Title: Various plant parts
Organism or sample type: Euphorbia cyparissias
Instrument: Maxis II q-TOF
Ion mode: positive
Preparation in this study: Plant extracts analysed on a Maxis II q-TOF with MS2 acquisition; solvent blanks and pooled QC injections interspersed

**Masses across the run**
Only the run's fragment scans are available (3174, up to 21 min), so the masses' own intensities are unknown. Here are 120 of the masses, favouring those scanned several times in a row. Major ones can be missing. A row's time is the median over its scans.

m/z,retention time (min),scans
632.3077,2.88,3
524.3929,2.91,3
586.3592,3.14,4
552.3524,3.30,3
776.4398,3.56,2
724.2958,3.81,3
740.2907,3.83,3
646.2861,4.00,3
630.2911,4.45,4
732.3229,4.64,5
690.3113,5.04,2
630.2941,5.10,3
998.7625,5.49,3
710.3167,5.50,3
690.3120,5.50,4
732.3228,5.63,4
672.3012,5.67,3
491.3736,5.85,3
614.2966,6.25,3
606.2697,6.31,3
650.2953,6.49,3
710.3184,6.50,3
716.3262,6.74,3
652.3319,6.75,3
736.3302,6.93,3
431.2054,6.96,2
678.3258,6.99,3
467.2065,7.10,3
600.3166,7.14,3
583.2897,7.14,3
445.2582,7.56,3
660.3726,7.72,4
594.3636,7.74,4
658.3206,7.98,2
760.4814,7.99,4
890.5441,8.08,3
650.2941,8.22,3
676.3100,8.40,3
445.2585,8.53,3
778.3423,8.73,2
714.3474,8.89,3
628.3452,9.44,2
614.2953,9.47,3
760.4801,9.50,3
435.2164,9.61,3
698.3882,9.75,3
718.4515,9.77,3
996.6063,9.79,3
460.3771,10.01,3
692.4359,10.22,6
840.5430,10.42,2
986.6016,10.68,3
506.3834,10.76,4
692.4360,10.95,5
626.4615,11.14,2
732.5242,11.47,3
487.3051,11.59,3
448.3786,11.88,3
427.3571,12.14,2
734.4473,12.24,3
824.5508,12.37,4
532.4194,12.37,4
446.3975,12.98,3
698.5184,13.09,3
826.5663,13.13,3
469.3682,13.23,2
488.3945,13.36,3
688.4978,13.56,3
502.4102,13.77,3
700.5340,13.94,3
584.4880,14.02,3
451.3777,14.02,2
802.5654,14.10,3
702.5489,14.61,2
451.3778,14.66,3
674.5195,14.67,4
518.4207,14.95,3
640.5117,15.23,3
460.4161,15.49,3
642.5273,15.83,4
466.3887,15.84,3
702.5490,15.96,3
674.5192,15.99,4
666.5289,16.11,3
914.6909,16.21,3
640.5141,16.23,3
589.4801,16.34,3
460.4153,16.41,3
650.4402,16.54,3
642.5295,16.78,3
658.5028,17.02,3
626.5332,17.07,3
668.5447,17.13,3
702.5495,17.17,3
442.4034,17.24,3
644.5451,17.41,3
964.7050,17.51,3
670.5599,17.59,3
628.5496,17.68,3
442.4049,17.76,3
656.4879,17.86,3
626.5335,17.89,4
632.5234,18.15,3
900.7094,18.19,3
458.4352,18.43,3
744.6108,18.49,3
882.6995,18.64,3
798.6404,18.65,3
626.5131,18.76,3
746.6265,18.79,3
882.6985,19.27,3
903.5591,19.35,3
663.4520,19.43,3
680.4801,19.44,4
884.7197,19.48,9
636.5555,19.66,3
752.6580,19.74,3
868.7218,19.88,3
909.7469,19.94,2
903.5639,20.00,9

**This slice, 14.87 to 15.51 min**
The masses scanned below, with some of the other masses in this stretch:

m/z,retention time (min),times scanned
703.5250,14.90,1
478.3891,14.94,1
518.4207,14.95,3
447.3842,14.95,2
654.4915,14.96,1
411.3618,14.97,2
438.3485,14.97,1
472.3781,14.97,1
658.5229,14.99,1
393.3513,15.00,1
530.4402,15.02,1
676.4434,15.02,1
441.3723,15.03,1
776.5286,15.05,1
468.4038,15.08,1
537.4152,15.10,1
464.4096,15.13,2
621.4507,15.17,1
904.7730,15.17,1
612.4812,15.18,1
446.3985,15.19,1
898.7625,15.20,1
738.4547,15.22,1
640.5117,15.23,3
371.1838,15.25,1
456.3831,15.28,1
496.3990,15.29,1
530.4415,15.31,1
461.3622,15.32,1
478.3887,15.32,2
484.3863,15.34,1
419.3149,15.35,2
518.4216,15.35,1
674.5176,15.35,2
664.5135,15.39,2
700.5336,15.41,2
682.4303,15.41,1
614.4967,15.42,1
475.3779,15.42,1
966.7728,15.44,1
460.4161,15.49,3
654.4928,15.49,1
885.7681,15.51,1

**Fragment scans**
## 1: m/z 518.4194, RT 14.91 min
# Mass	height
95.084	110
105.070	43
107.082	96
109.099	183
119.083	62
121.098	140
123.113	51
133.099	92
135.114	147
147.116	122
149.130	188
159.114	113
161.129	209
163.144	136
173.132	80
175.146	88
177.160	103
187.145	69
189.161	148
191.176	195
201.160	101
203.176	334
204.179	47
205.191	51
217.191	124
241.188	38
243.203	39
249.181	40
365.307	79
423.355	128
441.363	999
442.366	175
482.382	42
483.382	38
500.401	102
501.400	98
The ion is C32H56NO4+. A better scan would help confirm this. Much of the strong signal is not assigned to this ion.

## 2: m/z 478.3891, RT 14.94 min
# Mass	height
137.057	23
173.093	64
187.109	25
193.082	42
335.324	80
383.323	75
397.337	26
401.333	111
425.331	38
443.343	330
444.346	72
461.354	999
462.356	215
Ion C29H52NO4+, likely [M+NH4]+ of C29H48O4; structure open.

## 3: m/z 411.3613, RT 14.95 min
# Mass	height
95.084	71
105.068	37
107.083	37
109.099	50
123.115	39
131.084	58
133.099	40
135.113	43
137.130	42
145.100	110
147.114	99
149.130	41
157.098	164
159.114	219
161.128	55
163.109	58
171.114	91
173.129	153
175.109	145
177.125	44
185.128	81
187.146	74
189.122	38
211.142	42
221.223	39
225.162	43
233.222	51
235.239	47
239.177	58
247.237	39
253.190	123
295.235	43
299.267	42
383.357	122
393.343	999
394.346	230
Formula candidates: C24H47N2O3+, score 0.11.

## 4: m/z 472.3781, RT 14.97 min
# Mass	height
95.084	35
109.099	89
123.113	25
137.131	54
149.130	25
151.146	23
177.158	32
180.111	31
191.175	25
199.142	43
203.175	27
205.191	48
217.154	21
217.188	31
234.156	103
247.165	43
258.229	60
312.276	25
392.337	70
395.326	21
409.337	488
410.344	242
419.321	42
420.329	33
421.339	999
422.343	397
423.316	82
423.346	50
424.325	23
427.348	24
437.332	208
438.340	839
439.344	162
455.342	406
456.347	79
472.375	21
Ion formula probably C30H50NO3+. A better scan would help confirm this.
Assigned peaks: m/z 109.099 C8H13+ | m/z 137.131 C10H17+ | m/z 410.344 C28H44NO+ | m/z 438.340 C29H44NO2+ | m/z 472.375 precursor

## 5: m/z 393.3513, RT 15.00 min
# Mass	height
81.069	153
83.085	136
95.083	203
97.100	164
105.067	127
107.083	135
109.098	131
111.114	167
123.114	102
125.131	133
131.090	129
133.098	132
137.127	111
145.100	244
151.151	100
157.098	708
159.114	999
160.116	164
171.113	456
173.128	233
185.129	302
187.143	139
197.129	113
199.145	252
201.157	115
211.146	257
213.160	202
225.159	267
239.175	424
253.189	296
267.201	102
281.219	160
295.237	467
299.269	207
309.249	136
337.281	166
By mass alone: 125.131 C9H17+, 97.100 C7H13+, 83.085 C6H11+. Formula candidates: C24H45N2O2+, score 0.10.

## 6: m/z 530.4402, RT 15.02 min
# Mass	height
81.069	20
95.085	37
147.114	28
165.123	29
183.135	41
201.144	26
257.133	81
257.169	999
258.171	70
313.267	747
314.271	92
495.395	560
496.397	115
The ion is C30H60NO6+. A better scan would help confirm this. Much of the strong signal is not assigned to this ion.

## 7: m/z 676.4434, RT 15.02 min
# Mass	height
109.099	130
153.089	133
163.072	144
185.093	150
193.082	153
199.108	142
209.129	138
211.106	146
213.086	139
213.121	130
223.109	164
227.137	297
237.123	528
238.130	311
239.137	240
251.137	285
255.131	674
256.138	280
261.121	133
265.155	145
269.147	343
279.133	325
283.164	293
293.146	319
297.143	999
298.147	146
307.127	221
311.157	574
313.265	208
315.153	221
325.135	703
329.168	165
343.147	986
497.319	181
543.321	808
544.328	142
Ion formula probably C38H62NO9+.
Assigned peaks: m/z 109.099 C8H13+ | m/z 153.089 C9H13O2+ | m/z 238.130 C9H20NO6+ | m/z 256.138 C9H22NO7+ | m/z 265.155 C19H21O+ | m/z 343.147 C27H19+ | m/z 544.328 C31H46NO7+

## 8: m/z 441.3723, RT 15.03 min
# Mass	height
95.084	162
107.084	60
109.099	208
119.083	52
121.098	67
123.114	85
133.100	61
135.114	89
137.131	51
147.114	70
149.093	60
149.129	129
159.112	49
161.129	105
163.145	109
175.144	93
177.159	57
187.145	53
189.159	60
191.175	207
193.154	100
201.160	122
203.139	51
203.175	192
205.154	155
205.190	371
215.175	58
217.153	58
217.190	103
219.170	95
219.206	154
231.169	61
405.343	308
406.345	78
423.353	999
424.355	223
Formula candidates: C25H49N2O4+, score 0.10.

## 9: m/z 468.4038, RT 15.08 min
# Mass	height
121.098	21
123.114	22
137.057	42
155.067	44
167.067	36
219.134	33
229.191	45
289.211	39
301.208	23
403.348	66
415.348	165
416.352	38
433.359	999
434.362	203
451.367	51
Ion formula probably C28H54NO4+.

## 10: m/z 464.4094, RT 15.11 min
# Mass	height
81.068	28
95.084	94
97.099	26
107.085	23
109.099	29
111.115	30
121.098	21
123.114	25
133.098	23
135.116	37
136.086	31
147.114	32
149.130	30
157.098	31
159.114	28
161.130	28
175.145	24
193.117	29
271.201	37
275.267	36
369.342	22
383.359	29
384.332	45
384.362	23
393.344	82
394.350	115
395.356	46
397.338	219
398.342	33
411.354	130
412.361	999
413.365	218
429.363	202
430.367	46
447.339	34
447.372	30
The ion is C29H54NO3+. Class: Steroids and steroid derivatives.
Assigned peaks: m/z 95.084 C7H11+ | m/z 394.350 C28H44N+ | m/z 412.361 C28H46NO+

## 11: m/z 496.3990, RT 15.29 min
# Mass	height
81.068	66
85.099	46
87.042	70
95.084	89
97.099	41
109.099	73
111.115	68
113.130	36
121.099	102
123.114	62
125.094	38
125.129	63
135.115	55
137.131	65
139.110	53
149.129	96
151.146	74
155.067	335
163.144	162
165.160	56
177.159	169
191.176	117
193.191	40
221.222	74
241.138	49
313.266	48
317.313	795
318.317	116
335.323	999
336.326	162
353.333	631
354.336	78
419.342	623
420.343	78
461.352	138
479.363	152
Ion formula probably C29H54NO5+. Much of the strong signal is not assigned to this ion.

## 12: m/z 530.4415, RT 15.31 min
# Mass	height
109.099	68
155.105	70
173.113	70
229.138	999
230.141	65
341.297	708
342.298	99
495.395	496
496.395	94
The ion is C30H60NO6+. A better scan would help confirm this. Much of the strong signal is not assigned to this ion.

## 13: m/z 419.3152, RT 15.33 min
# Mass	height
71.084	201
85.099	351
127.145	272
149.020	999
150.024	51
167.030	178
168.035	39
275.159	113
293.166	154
The ion is C26H43O4+. A better scan would help confirm this. Much of the strong signal is not assigned to this ion.

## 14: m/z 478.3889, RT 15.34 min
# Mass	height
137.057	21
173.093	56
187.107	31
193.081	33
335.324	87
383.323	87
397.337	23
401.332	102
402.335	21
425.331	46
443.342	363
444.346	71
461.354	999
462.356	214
Ion C29H52NO4+, likely [M+NH4]+ of C29H48O4; structure open.

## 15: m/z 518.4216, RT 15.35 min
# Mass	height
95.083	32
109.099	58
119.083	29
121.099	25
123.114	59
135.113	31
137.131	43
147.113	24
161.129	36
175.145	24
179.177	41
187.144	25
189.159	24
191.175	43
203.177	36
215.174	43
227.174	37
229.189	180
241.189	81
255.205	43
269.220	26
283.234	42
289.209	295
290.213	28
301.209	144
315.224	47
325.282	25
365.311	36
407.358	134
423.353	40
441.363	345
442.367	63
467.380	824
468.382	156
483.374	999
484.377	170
The ion is C32H56NO4+.

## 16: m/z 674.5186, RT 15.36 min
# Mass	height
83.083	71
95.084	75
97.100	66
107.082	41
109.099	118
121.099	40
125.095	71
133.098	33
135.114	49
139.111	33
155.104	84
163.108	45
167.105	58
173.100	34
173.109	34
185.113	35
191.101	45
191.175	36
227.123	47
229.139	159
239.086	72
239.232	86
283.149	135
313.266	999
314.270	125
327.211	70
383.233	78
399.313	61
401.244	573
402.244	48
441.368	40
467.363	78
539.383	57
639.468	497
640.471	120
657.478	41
By mass alone: 97.100 C7H13+, 83.083 C6H11+.

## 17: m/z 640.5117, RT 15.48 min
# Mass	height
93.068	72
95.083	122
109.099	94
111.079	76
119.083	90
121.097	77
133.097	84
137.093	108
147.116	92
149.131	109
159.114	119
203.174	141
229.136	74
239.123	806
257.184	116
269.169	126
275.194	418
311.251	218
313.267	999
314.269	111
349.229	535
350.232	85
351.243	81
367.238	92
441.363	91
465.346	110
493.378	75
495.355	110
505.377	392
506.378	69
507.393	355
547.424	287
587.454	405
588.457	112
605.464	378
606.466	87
The ion is C37H70NO7+. A better scan would help confirm this. Much of the strong signal is not assigned to this ion.

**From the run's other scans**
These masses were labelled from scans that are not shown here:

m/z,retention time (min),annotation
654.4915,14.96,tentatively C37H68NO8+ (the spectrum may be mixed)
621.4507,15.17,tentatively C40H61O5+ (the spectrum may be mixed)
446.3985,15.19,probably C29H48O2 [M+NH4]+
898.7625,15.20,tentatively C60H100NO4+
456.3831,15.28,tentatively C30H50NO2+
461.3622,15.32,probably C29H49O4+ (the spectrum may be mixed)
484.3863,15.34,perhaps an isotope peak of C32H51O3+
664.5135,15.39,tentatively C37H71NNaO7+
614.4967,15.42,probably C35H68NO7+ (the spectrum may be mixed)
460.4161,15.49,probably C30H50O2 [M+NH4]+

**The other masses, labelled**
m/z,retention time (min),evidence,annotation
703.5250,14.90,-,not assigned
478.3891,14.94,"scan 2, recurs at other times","probably C29H48O4 [M+NH4]+ (perhaps background, or a peak's tail)"
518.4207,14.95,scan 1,probably C32H56NO4+ (the spectrum may be mixed)
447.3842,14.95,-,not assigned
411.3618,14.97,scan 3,not assigned
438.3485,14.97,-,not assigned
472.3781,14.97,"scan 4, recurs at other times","tentatively C30H50NO3+ (perhaps background, or a peak's tail)"
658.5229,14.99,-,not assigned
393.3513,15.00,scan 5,not assigned
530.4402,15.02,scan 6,probably C30H60NO6+ (the spectrum may be mixed)
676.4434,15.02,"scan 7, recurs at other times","tentatively C38H62NO9+ (perhaps background, or a peak's tail)"
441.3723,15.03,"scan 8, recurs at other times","not assigned (perhaps background, or a peak's tail)"
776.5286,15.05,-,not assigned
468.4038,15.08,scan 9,tentatively C28H54NO4+
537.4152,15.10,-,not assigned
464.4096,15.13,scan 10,C29H54NO3+
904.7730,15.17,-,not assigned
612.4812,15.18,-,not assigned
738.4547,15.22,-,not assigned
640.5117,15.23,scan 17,probably C37H70NO7+ (the spectrum may be mixed)
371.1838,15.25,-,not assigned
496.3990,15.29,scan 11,tentatively C29H54NO5+ (the spectrum may be mixed)
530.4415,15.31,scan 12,probably C30H60NO6+ (the spectrum may be mixed)
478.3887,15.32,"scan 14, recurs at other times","probably C29H48O4 [M+NH4]+ (perhaps background, or a peak's tail)"
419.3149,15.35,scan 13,probably C26H43O4+ (the spectrum may be mixed)
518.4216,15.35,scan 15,probably C32H56NO4+
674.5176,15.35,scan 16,not assigned
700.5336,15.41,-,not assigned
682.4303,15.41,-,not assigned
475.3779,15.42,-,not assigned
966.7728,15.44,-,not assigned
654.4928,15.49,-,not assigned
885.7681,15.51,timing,probably [2M+H]+ of the molecule that gives 460.4161 (C30H50O2)

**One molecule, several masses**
- At 15.49 min, 2 masses probably come from one molecule, C30H50O2: 460.4161 [M+NH4]+ and 885.7681 [2M+H]+.